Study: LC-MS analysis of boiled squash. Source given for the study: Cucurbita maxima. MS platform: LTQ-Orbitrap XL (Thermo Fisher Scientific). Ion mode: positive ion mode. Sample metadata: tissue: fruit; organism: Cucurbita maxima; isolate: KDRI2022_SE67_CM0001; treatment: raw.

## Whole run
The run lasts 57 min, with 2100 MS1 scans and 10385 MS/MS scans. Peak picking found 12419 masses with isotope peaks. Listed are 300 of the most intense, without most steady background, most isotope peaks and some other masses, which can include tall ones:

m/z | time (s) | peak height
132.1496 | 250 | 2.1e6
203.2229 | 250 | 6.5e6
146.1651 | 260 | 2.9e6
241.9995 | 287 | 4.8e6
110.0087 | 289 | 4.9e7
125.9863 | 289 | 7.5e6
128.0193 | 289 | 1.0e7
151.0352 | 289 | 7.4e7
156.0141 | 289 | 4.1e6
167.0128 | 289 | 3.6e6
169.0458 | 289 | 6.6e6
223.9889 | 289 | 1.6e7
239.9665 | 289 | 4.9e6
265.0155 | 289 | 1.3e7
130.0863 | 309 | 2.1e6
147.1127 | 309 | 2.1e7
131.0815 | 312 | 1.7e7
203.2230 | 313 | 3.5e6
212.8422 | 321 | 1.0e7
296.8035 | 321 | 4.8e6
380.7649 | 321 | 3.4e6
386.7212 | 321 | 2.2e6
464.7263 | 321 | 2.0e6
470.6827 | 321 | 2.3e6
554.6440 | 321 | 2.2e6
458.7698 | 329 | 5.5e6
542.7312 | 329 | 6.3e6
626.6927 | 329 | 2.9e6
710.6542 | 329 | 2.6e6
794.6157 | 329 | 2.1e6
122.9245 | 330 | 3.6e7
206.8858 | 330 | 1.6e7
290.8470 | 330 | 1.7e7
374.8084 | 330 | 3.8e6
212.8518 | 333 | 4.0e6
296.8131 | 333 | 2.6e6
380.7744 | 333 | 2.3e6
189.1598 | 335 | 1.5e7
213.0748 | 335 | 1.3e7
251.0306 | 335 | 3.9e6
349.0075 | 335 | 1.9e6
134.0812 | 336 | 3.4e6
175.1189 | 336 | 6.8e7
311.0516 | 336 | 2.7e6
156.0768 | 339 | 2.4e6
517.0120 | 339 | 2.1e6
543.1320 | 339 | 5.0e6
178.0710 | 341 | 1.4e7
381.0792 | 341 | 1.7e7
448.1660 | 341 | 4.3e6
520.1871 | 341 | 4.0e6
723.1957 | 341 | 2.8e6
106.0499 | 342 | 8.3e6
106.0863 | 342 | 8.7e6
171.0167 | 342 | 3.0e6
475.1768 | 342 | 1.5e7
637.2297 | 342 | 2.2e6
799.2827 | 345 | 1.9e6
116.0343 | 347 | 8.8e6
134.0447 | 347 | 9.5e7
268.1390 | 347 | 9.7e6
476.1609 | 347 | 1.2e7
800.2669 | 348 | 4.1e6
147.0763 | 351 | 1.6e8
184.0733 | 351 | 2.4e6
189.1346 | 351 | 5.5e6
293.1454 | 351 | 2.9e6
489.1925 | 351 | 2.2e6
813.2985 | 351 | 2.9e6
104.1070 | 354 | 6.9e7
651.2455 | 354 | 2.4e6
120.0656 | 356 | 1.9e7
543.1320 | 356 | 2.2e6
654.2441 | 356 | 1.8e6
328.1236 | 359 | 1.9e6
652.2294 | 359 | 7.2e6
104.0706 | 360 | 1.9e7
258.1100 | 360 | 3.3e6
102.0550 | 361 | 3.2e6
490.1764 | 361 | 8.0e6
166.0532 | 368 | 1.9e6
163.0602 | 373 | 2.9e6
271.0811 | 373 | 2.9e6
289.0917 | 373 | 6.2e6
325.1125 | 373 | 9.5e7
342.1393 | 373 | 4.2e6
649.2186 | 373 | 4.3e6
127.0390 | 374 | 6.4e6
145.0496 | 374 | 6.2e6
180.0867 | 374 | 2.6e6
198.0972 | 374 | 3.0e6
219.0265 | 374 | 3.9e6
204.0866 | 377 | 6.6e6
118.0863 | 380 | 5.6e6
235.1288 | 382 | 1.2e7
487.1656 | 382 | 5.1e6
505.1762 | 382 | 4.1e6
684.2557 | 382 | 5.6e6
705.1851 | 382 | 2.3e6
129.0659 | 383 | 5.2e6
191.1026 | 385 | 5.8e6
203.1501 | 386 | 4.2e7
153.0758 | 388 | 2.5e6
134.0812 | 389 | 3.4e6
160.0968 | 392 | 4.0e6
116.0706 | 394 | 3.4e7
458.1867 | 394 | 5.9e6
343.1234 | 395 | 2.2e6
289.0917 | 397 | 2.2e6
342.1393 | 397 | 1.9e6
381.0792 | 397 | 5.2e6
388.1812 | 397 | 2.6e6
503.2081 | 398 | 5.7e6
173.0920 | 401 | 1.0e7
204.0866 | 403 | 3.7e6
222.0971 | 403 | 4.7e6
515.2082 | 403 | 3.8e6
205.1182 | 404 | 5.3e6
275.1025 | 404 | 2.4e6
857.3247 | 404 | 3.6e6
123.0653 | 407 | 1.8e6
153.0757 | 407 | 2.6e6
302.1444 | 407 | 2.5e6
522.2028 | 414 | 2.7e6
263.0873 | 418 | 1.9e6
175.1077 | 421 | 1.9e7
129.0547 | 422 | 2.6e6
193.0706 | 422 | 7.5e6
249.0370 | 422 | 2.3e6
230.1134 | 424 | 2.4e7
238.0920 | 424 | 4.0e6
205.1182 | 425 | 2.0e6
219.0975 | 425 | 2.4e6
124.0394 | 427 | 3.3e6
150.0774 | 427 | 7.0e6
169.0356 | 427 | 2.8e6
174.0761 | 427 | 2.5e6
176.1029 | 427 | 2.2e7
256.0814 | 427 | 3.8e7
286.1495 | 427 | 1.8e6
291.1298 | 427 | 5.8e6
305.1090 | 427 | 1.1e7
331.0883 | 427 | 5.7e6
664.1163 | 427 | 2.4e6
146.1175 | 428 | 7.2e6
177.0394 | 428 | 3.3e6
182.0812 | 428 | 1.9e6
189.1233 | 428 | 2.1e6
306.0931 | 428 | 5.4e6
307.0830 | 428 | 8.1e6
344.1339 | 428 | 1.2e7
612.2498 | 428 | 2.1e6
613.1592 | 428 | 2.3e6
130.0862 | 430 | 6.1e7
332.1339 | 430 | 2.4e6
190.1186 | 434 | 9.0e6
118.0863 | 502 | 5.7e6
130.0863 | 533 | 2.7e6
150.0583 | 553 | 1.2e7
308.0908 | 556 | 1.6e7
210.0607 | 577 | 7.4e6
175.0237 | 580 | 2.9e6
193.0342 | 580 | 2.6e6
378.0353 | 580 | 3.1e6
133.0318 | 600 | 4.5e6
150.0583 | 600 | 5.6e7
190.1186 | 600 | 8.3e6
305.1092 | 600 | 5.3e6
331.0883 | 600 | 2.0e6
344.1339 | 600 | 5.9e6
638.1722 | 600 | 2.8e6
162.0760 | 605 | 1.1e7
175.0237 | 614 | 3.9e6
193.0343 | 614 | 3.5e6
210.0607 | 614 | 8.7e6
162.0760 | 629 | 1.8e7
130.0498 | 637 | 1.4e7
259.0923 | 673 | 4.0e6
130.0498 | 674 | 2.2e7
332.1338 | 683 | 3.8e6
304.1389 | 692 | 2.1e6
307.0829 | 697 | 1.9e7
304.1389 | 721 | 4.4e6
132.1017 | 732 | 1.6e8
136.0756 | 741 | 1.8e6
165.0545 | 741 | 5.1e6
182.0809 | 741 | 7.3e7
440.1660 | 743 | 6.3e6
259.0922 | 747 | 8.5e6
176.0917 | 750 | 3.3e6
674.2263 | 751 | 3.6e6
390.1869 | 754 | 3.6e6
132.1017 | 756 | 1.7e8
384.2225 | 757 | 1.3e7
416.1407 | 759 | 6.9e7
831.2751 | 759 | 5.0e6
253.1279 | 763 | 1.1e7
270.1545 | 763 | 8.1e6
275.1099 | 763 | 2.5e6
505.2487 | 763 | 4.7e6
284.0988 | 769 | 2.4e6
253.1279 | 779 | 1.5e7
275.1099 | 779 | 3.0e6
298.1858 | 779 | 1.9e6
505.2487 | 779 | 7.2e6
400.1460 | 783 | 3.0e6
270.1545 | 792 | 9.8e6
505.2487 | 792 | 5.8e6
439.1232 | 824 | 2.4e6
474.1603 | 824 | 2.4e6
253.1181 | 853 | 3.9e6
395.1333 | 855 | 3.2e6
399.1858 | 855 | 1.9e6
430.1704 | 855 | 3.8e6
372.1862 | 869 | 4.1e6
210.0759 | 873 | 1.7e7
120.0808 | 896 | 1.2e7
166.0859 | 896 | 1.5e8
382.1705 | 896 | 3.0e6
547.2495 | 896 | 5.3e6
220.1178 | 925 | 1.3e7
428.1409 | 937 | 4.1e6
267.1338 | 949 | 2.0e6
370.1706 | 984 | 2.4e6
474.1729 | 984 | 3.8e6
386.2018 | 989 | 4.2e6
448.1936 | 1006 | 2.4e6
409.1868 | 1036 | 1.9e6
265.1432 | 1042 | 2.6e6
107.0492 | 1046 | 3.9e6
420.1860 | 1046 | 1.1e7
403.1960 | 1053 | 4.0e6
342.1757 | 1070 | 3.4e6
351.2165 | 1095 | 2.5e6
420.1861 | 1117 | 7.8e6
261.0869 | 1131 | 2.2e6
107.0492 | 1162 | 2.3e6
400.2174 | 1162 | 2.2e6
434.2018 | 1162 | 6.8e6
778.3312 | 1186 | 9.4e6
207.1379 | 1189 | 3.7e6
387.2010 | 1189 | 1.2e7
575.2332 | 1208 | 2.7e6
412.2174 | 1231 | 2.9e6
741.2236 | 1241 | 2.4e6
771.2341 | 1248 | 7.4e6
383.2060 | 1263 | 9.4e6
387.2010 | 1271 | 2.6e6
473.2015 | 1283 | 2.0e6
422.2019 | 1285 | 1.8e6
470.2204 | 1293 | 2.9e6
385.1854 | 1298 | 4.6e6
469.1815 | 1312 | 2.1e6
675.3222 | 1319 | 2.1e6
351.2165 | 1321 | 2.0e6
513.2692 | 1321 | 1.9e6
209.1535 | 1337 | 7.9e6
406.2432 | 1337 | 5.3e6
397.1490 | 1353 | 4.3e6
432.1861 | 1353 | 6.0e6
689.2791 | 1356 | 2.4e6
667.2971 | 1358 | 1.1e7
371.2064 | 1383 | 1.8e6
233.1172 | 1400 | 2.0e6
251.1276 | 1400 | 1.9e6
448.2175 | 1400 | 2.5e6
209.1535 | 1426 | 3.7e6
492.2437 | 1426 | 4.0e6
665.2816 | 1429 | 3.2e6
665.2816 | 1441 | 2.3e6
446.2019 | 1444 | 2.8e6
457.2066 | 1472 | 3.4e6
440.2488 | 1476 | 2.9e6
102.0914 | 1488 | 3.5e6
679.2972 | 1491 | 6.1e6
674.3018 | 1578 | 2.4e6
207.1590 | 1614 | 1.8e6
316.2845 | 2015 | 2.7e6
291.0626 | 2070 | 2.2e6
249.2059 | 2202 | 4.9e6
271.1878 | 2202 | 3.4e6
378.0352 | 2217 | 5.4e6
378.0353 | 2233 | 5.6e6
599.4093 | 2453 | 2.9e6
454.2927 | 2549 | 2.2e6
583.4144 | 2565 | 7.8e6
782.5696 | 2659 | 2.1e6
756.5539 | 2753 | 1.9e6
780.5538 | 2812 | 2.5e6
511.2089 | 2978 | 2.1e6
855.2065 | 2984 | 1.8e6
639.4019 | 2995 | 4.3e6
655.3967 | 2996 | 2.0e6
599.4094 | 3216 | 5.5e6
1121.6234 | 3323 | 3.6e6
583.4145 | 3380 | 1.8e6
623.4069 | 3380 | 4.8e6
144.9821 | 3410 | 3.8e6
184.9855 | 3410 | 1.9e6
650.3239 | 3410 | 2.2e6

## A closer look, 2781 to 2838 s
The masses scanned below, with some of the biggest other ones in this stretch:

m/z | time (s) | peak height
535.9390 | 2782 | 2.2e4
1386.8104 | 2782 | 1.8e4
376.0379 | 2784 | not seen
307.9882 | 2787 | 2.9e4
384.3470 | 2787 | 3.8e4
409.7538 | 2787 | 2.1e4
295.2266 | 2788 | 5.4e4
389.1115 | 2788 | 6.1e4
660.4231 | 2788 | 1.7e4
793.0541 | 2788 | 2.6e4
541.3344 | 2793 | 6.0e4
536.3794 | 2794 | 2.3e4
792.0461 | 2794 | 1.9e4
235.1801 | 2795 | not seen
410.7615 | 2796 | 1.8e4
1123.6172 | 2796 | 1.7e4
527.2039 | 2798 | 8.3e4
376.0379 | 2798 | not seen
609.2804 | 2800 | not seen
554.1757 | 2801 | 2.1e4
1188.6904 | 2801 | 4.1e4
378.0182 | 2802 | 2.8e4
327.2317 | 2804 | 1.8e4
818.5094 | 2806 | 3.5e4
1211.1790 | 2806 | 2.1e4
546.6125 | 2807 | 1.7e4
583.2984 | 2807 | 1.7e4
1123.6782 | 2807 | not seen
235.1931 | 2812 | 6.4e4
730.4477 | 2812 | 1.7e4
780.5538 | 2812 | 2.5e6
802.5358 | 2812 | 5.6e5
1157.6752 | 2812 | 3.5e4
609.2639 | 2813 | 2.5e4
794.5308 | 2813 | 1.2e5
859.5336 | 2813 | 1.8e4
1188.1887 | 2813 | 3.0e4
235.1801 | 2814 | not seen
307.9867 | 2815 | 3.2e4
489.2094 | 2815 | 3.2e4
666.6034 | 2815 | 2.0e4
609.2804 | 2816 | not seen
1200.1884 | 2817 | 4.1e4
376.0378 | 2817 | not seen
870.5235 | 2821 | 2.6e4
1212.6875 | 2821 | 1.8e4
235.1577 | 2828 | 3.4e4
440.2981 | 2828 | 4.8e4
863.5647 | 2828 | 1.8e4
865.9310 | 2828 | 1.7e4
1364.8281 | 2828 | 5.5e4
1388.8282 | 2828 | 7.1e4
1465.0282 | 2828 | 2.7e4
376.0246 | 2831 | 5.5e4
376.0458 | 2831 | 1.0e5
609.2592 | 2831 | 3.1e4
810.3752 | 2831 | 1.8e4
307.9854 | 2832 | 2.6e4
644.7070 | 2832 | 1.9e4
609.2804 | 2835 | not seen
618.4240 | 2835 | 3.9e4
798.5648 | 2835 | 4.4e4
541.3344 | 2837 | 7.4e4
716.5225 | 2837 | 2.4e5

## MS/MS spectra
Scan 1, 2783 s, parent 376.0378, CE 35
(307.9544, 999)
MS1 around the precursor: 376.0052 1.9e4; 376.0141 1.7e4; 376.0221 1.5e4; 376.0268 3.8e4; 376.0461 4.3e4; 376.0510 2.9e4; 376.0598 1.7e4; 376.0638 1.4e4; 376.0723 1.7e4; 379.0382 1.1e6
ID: Ion formula C15H17Cl3N3O2+; adduct and structure open. This scan alone may not settle the call. Much of the strong signal is not assigned to this ion.

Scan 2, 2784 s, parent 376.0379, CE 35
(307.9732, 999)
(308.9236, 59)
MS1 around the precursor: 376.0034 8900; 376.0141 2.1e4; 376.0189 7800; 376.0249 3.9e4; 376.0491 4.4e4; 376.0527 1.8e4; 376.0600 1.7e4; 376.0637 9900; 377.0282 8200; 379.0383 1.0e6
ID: [M+H]+ of C15H16Cl3N3O2, probably Prochloraz, CCCN(CCOc1c(Cl)cc(Cl)cc1Cl)C(=O)n1ccnc1. This scan alone may not settle the call. Confidence 0.81.
Fragment ions:
307.9732 = C10H9Cl3N3O2+ (C5H8 lost)
Candidates for C15H16Cl3N3O2 [M+H]+, with the chance of each:
Prochloraz, CCCN(CCOc1c(Cl)cc(Cl)cc1Cl)C(=O)n1ccnc1 (0.81)
other (0.19)

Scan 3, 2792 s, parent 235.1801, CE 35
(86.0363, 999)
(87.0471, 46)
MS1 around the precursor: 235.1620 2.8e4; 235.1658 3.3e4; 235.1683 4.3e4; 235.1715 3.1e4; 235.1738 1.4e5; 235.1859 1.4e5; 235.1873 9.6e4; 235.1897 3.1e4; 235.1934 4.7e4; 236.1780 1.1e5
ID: Tentative composition C14H23N2O+. Much of the strong signal is not assigned to this ion.

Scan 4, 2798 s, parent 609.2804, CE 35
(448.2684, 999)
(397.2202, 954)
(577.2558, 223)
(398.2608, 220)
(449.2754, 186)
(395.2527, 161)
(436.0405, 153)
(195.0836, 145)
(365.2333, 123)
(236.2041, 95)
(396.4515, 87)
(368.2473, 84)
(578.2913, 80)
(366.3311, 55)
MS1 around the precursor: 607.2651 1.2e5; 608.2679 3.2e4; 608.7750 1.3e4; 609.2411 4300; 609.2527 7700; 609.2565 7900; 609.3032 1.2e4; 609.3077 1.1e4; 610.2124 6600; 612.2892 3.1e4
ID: Tentative composition C33H41N2O9+. This scan alone may not settle the call. Confidence 0.87.
Fragment ions:
365.2333 = C21H33O5+
395.2527 = C21H35N2O5+
577.2558 = C32H37N2O8+ (CH4O lost)

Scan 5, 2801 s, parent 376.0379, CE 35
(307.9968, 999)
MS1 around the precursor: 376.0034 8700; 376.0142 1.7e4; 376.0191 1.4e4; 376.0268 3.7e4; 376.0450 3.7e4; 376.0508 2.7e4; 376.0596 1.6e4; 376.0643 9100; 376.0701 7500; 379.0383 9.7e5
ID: Tentative composition C15H17Cl3N3O2+. Much of the strong signal is not assigned to this ion.

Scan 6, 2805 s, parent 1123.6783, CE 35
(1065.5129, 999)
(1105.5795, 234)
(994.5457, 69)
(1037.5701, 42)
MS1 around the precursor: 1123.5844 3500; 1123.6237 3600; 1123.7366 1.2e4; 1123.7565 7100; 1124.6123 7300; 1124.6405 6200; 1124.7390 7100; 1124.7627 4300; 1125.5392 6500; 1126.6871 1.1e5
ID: Tentative composition C60H92N8NaO11+. This scan alone may not settle the call. Much of the strong signal is not assigned to this ion.

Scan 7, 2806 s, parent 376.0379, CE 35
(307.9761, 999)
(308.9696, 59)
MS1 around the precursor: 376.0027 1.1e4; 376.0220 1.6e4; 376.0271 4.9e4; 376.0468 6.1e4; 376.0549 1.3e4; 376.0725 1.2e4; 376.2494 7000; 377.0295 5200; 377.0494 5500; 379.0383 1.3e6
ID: [M+H]+ of C15H16Cl3N3O2, probably Prochloraz, CCCN(CCOc1c(Cl)cc(Cl)cc1Cl)C(=O)n1ccnc1. This scan alone may not settle the call. Confidence 0.83.
Fragment ions:
307.9761 = C10H9Cl3N3O2+ (C5H8 lost)
Candidates for C15H16Cl3N3O2 [M+H]+, with the chance of each:
Prochloraz, CCCN(CCOc1c(Cl)cc(Cl)cc1Cl)C(=O)n1ccnc1 (0.83)
other (0.17)

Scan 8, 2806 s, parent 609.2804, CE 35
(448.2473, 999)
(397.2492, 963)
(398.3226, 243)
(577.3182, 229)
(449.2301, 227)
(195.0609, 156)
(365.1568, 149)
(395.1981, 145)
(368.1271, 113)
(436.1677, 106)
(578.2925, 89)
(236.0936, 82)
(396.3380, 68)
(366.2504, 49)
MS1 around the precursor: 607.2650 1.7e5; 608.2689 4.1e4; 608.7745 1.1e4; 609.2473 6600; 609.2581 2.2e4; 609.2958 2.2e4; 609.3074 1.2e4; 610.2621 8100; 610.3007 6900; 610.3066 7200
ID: [M+H]+ of C33H40N2O9; best candidate, uncertain: Reserpine, COC(=O)C1C2CC3c4[nH]c5cc(OC)ccc5c4CCN3CC2CC(OC(=O)c2cc(OC)c(OC)c(OC)c2)C1OC. This scan alone may not settle the call. Confidence 0.52.
Fragment ions:
195.0609 = C5H11N2O6+
236.0936 = C12H14NO4+
448.2473 = C28H34NO4+
Candidates for C33H40N2O9 [M+H]+, with the chance of each:
Reserpine, COC(=O)C1C2CC3c4[nH]c5cc(OC)ccc5c4CCN3CC2CC(OC(=O)c2cc(OC)c(OC)c(OC)c2)C1OC (0.52)
Methoserpidine, COC(=O)C1C2CC3c4[nH]c5ccc(OC)cc5c4CCN3CC2CC(OC(=O)c2cc(OC)c(OC)c(OC)c2)C1OC (0.20)
COc1ccc2c3c([nH]c2c1)C1CC2C(CC(OC(=O)c4cc(OC)c(OC)c(OC)c4)C(OC)C2OC(C)=O)CN1CC3 (0.03)
other (0.25)

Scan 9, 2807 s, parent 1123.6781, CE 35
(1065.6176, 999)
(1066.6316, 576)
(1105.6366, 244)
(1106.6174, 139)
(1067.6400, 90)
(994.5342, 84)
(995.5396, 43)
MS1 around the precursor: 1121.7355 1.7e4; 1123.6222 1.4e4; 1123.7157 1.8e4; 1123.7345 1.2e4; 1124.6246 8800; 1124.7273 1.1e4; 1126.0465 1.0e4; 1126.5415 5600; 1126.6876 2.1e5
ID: Tentative composition C60H92N8NaO11+. Confidence 0.62.
Fragment ions:
994.5342 = C52H73N7NaO11+
995.5396 = C53H76N6NaO11+
1065.6176 = C58H86N6NaO11+ (C2H6N2 lost)

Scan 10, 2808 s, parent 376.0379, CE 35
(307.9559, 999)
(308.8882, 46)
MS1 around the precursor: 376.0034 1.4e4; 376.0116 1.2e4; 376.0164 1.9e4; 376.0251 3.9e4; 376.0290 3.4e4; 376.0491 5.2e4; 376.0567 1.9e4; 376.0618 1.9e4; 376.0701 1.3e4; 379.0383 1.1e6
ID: Tentative composition C15H17Cl3N3O2+. This scan alone may not settle the call. Much of the strong signal is not assigned to this ion.

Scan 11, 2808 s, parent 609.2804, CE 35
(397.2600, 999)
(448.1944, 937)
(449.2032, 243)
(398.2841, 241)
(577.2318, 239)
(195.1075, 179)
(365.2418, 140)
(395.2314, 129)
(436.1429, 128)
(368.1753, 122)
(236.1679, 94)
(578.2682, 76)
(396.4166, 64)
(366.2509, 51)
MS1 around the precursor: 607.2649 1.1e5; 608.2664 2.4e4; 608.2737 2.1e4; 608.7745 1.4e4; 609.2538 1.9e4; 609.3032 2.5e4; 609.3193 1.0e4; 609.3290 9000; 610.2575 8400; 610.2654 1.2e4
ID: Tentative composition C33H41N2O9+. This scan alone may not settle the call. Confidence 0.87.
Fragment ions:
365.2418 = C20H33N2O4+
398.2841 = C29H36N+
436.1429 = C24H22NO7+

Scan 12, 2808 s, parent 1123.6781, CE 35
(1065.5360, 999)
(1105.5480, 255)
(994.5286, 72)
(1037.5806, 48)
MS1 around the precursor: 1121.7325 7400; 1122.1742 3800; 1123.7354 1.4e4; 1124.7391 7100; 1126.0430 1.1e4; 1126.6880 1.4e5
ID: Tentative composition C60H92N8NaO11+. This scan alone may not settle the call. Much of the strong signal is not assigned to this ion.

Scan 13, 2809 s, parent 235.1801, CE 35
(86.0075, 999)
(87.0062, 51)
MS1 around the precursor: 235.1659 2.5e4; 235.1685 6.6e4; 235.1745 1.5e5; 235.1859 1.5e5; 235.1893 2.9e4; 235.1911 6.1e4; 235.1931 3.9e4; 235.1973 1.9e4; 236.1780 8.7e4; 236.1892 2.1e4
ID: Tentative composition C14H23N2O+. Much of the strong signal is not assigned to this ion.

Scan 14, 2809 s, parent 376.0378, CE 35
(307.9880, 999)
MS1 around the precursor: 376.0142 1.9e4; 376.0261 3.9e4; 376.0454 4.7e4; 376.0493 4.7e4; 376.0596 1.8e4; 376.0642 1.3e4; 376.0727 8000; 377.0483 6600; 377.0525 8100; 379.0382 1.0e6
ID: [M+H]+ of C15H16Cl3N3O2, probably Prochloraz, CCCN(CCOc1c(Cl)cc(Cl)cc1Cl)C(=O)n1ccnc1. This scan alone may not settle the call. Confidence 0.83.
Candidates for C15H16Cl3N3O2 [M+H]+, with the chance of each:
Prochloraz, CCCN(CCOc1c(Cl)cc(Cl)cc1Cl)C(=O)n1ccnc1 (0.83)
other (0.17)

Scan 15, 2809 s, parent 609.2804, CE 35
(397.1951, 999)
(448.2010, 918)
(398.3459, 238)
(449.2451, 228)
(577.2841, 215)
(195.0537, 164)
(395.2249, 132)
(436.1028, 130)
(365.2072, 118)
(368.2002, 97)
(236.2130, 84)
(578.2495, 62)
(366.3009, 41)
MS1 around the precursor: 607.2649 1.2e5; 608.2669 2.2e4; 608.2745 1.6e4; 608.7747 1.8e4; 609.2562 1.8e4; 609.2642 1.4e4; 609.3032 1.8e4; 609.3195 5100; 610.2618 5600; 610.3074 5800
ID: [M+H]+ of C33H40N2O9; best candidate, uncertain: Reserpine, COC(=O)C1C2CC3c4[nH]c5cc(OC)ccc5c4CCN3CC2CC(OC(=O)c2cc(OC)c(OC)c(OC)c2)C1OC. This scan alone may not settle the call. Confidence 0.53.
Fragment ions:
195.0537 = C12H7N2O+
365.2072 = C19H29N2O5+
368.2002 = C26H26NO+
436.1028 = C23H18NO8+
Candidates for C33H40N2O9 [M+H]+, with the chance of each:
Reserpine, COC(=O)C1C2CC3c4[nH]c5cc(OC)ccc5c4CCN3CC2CC(OC(=O)c2cc(OC)c(OC)c(OC)c2)C1OC (0.53)
Methoserpidine, COC(=O)C1C2CC3c4[nH]c5ccc(OC)cc5c4CCN3CC2CC(OC(=O)c2cc(OC)c(OC)c(OC)c2)C1OC (0.20)
COc1ccc2c3c([nH]c2c1)C1CC2C(CC(OC(=O)c4cc(OC)c(OC)c(OC)c4)C(OC)C2OC(C)=O)CN1CC3 (0.03)
other (0.24)

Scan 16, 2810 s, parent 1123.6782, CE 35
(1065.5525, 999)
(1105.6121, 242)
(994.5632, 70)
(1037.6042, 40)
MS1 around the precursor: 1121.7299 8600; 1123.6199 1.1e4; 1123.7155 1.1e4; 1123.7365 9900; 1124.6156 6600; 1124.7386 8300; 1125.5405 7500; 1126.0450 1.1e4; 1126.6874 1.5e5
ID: Tentative composition C60H92N8NaO11+. This scan alone may not settle the call. Much of the strong signal is not assigned to this ion.

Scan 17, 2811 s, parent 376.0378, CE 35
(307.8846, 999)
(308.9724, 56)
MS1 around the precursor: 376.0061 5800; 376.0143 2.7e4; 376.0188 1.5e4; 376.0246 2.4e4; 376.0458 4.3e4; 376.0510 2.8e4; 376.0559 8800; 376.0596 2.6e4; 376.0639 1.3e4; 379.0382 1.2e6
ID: Tentative composition C15H17Cl3N3O2+. This scan alone may not settle the call. Much of the strong signal is not assigned to this ion.

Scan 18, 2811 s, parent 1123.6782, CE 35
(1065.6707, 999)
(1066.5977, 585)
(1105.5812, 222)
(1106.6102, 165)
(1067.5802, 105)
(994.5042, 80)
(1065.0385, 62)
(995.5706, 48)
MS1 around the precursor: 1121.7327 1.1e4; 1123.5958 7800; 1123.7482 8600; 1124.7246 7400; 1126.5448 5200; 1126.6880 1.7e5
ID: Tentatively Aureobasidin A, CCC(C)C1NC(=O)C2CCCN2C(=O)C(Cc2ccccc2)N(C)C(=O)C(Cc2ccccc2)NC(=O)C(C(C)C)N(C)C(=O)C(C(C)CC)OC(=O)C(C(C)(C)O)N(C)C(=O)C(CC(C)C)NC(=O)C(C(C)C)N(C)C1=O or a related isomer (C60H92N8O11, [M+Na]+). This scan alone may not settle the call. Confidence 0.67.
Candidates for C60H92N8O11 [M+Na]+, with the chance of each:
Aureobasidin A, CCC(C)C1NC(=O)C2CCCN2C(=O)C(Cc2ccccc2)N(C)C(=O)C(Cc2ccccc2)NC(=O)C(C(C)C)N(C)C(=O)C(C(C)CC)OC(=O)C(C(C)(C)O)N(C)C(=O)C(CC(C)C)NC(=O)C(C(C)C)N(C)C1=O (0.14)
other (0.86)

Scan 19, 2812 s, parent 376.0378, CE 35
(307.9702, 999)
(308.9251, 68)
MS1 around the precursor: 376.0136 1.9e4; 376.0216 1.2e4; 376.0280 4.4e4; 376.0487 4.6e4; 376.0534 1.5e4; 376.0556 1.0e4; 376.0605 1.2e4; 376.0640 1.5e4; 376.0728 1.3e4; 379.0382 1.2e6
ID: Tentative composition C15H17Cl3N3O2+. This scan alone may not settle the call. Much of the strong signal is not assigned to this ion.

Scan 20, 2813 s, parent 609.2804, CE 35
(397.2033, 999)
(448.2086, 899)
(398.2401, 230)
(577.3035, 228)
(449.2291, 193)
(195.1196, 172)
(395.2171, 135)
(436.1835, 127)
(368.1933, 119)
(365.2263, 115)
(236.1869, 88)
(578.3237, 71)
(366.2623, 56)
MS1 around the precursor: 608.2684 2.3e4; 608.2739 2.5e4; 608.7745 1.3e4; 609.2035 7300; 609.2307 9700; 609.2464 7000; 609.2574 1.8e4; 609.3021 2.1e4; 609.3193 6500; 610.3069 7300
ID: Tentative composition C33H41N2O9+. This scan alone may not settle the call. Confidence 0.66.
Fragment ions:
236.1869 = C11H26NO4+
368.1933 = C15H30NO9+
395.2171 = C20H31N2O6+

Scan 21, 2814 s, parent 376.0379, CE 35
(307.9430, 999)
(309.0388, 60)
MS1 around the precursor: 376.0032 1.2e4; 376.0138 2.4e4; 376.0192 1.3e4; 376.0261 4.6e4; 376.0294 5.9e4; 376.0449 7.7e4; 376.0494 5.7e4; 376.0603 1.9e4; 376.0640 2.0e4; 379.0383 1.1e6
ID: Tentative composition C15H17Cl3N3O2+. This scan alone may not settle the call. Much of the strong signal is not assigned to this ion.

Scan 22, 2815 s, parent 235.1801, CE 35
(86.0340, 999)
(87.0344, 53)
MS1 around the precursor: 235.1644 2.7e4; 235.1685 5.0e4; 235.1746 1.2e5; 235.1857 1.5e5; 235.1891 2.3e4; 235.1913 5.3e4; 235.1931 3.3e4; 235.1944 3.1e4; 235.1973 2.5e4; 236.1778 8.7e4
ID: Tentative composition C14H23N2O+. Much of the strong signal is not assigned to this ion.

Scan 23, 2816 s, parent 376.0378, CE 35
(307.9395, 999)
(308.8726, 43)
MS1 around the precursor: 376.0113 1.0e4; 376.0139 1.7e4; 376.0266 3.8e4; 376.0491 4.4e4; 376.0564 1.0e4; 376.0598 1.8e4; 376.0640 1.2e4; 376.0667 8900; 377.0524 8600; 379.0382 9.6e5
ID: Tentative composition C15H17Cl3N3O2+. This scan alone may not settle the call. Much of the strong signal is not assigned to this ion.

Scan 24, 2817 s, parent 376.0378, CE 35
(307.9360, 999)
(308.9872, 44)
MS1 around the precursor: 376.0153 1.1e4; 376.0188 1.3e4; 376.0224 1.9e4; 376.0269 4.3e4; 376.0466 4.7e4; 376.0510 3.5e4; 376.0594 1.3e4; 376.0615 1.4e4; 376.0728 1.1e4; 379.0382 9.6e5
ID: Tentative composition C15H17Cl3N3O2+. This scan alone may not settle the call. Much of the strong signal is not assigned to this ion.

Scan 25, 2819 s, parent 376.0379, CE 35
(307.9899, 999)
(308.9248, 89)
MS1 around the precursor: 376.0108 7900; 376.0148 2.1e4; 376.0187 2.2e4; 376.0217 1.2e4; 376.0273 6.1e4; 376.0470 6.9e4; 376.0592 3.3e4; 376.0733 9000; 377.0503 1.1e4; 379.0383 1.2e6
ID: [M+H]+ of C15H16Cl3N3O2, probably Prochloraz, CCCN(CCOc1c(Cl)cc(Cl)cc1Cl)C(=O)n1ccnc1. This scan alone may not settle the call. Confidence 0.83.
Candidates for C15H16Cl3N3O2 [M+H]+, with the chance of each:
Prochloraz, CCCN(CCOc1c(Cl)cc(Cl)cc1Cl)C(=O)n1ccnc1 (0.83)
other (0.17)

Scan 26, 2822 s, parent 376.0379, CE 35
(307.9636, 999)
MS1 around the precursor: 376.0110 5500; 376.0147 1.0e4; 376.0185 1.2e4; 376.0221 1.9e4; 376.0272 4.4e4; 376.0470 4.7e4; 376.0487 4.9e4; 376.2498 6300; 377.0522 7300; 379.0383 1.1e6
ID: Tentative composition C15H17Cl3N3O2+. This scan alone may not settle the call. Much of the strong signal is not assigned to this ion.

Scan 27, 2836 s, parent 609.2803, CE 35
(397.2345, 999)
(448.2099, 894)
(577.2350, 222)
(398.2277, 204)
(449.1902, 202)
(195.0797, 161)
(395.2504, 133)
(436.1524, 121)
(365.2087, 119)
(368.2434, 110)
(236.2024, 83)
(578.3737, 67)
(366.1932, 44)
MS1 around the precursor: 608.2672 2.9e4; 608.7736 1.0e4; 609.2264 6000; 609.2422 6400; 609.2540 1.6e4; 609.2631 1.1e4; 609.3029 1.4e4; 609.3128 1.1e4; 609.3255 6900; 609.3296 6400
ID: [M+H]+ of C33H40N2O9; best candidate, uncertain: Reserpine, COC(=O)C1C2CC3c4[nH]c5cc(OC)ccc5c4CCN3CC2CC(OC(=O)c2cc(OC)c(OC)c(OC)c2)C1OC. This scan alone may not settle the call. Confidence 0.50.
Fragment ions:
195.0797 = C14H11O+
236.2024 = C15H26NO+
366.1932 = C19H28NO6+
368.2434 = C20H34NO5+
448.2099 = C27H30NO5+
449.1902 = C22H29N2O8+
Candidates for C33H40N2O9 [M+H]+, with the chance of each:
Reserpine, COC(=O)C1C2CC3c4[nH]c5cc(OC)ccc5c4CCN3CC2CC(OC(=O)c2cc(OC)c(OC)c(OC)c2)C1OC (0.50)
Methoserpidine, COC(=O)C1C2CC3c4[nH]c5ccc(OC)cc5c4CCN3CC2CC(OC(=O)c2cc(OC)c(OC)c(OC)c2)C1OC (0.21)
other (0.29)

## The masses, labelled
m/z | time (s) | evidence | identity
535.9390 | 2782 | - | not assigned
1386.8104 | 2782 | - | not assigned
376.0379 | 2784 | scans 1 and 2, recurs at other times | likely Prochloraz, C15H16Cl3N3O2 [M+H]+ (not in the survey scan, so doubtful) (perhaps background, or a peak's tail)
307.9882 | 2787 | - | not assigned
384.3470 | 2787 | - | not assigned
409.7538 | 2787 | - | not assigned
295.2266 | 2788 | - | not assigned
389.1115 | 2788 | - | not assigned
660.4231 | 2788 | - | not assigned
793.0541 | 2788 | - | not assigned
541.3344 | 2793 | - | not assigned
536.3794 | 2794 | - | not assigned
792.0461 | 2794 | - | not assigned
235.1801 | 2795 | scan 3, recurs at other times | tentatively C14H23N2O+ (the spectrum may be mixed) (not in the survey scan, so doubtful) (perhaps background, or a peak's tail)
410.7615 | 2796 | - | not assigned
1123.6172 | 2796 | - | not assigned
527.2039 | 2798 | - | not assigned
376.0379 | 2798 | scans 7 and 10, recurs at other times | likely Prochloraz, C15H16Cl3N3O2 [M+H]+ (not in the survey scan, so doubtful) (perhaps background, or a peak's tail)
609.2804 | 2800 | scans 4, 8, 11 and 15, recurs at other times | tentatively Reserpine, C33H40N2O9 [M+H]+, often an added standard (not in the survey scan, so doubtful) (perhaps background, or a peak's tail)
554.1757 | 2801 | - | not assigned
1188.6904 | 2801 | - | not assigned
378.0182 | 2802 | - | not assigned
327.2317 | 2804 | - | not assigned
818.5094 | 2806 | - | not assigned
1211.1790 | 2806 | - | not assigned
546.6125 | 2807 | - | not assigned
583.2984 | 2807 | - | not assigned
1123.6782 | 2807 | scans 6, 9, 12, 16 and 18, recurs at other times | tentatively Aureobasidin A or an isomer, C60H92N8O11 [M+Na]+ (not in the survey scan, so doubtful) (perhaps background, or a peak's tail)
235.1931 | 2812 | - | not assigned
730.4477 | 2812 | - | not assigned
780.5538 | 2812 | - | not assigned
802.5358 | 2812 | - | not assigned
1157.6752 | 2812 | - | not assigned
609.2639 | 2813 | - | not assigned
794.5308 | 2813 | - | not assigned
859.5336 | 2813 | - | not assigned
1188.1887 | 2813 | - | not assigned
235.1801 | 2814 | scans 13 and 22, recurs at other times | tentatively C14H23N2O+ (the spectrum may be mixed) (not in the survey scan, so doubtful) (perhaps background, or a peak's tail)
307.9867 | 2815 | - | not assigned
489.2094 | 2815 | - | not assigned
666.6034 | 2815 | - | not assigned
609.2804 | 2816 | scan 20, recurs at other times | tentatively C33H41N2O9+ (not in the survey scan, so doubtful) (perhaps background, or a peak's tail)
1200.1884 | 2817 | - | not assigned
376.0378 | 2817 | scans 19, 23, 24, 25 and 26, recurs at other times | likely Prochloraz, C15H16Cl3N3O2 [M+H]+ (not in the survey scan, so doubtful) (perhaps background, or a peak's tail)
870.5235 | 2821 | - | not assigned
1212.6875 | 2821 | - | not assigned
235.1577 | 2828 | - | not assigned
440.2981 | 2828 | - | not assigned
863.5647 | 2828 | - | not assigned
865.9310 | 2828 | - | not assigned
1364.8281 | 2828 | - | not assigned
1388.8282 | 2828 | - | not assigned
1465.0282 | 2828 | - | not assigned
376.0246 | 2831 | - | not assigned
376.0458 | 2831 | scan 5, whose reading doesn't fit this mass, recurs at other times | not assigned (perhaps background, or a peak's tail)
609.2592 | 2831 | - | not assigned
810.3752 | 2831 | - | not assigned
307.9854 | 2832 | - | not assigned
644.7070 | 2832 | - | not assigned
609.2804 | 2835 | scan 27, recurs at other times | tentatively Reserpine, C33H40N2O9 [M+H]+, often an added standard (not in the survey scan, so doubtful) (perhaps background, or a peak's tail)
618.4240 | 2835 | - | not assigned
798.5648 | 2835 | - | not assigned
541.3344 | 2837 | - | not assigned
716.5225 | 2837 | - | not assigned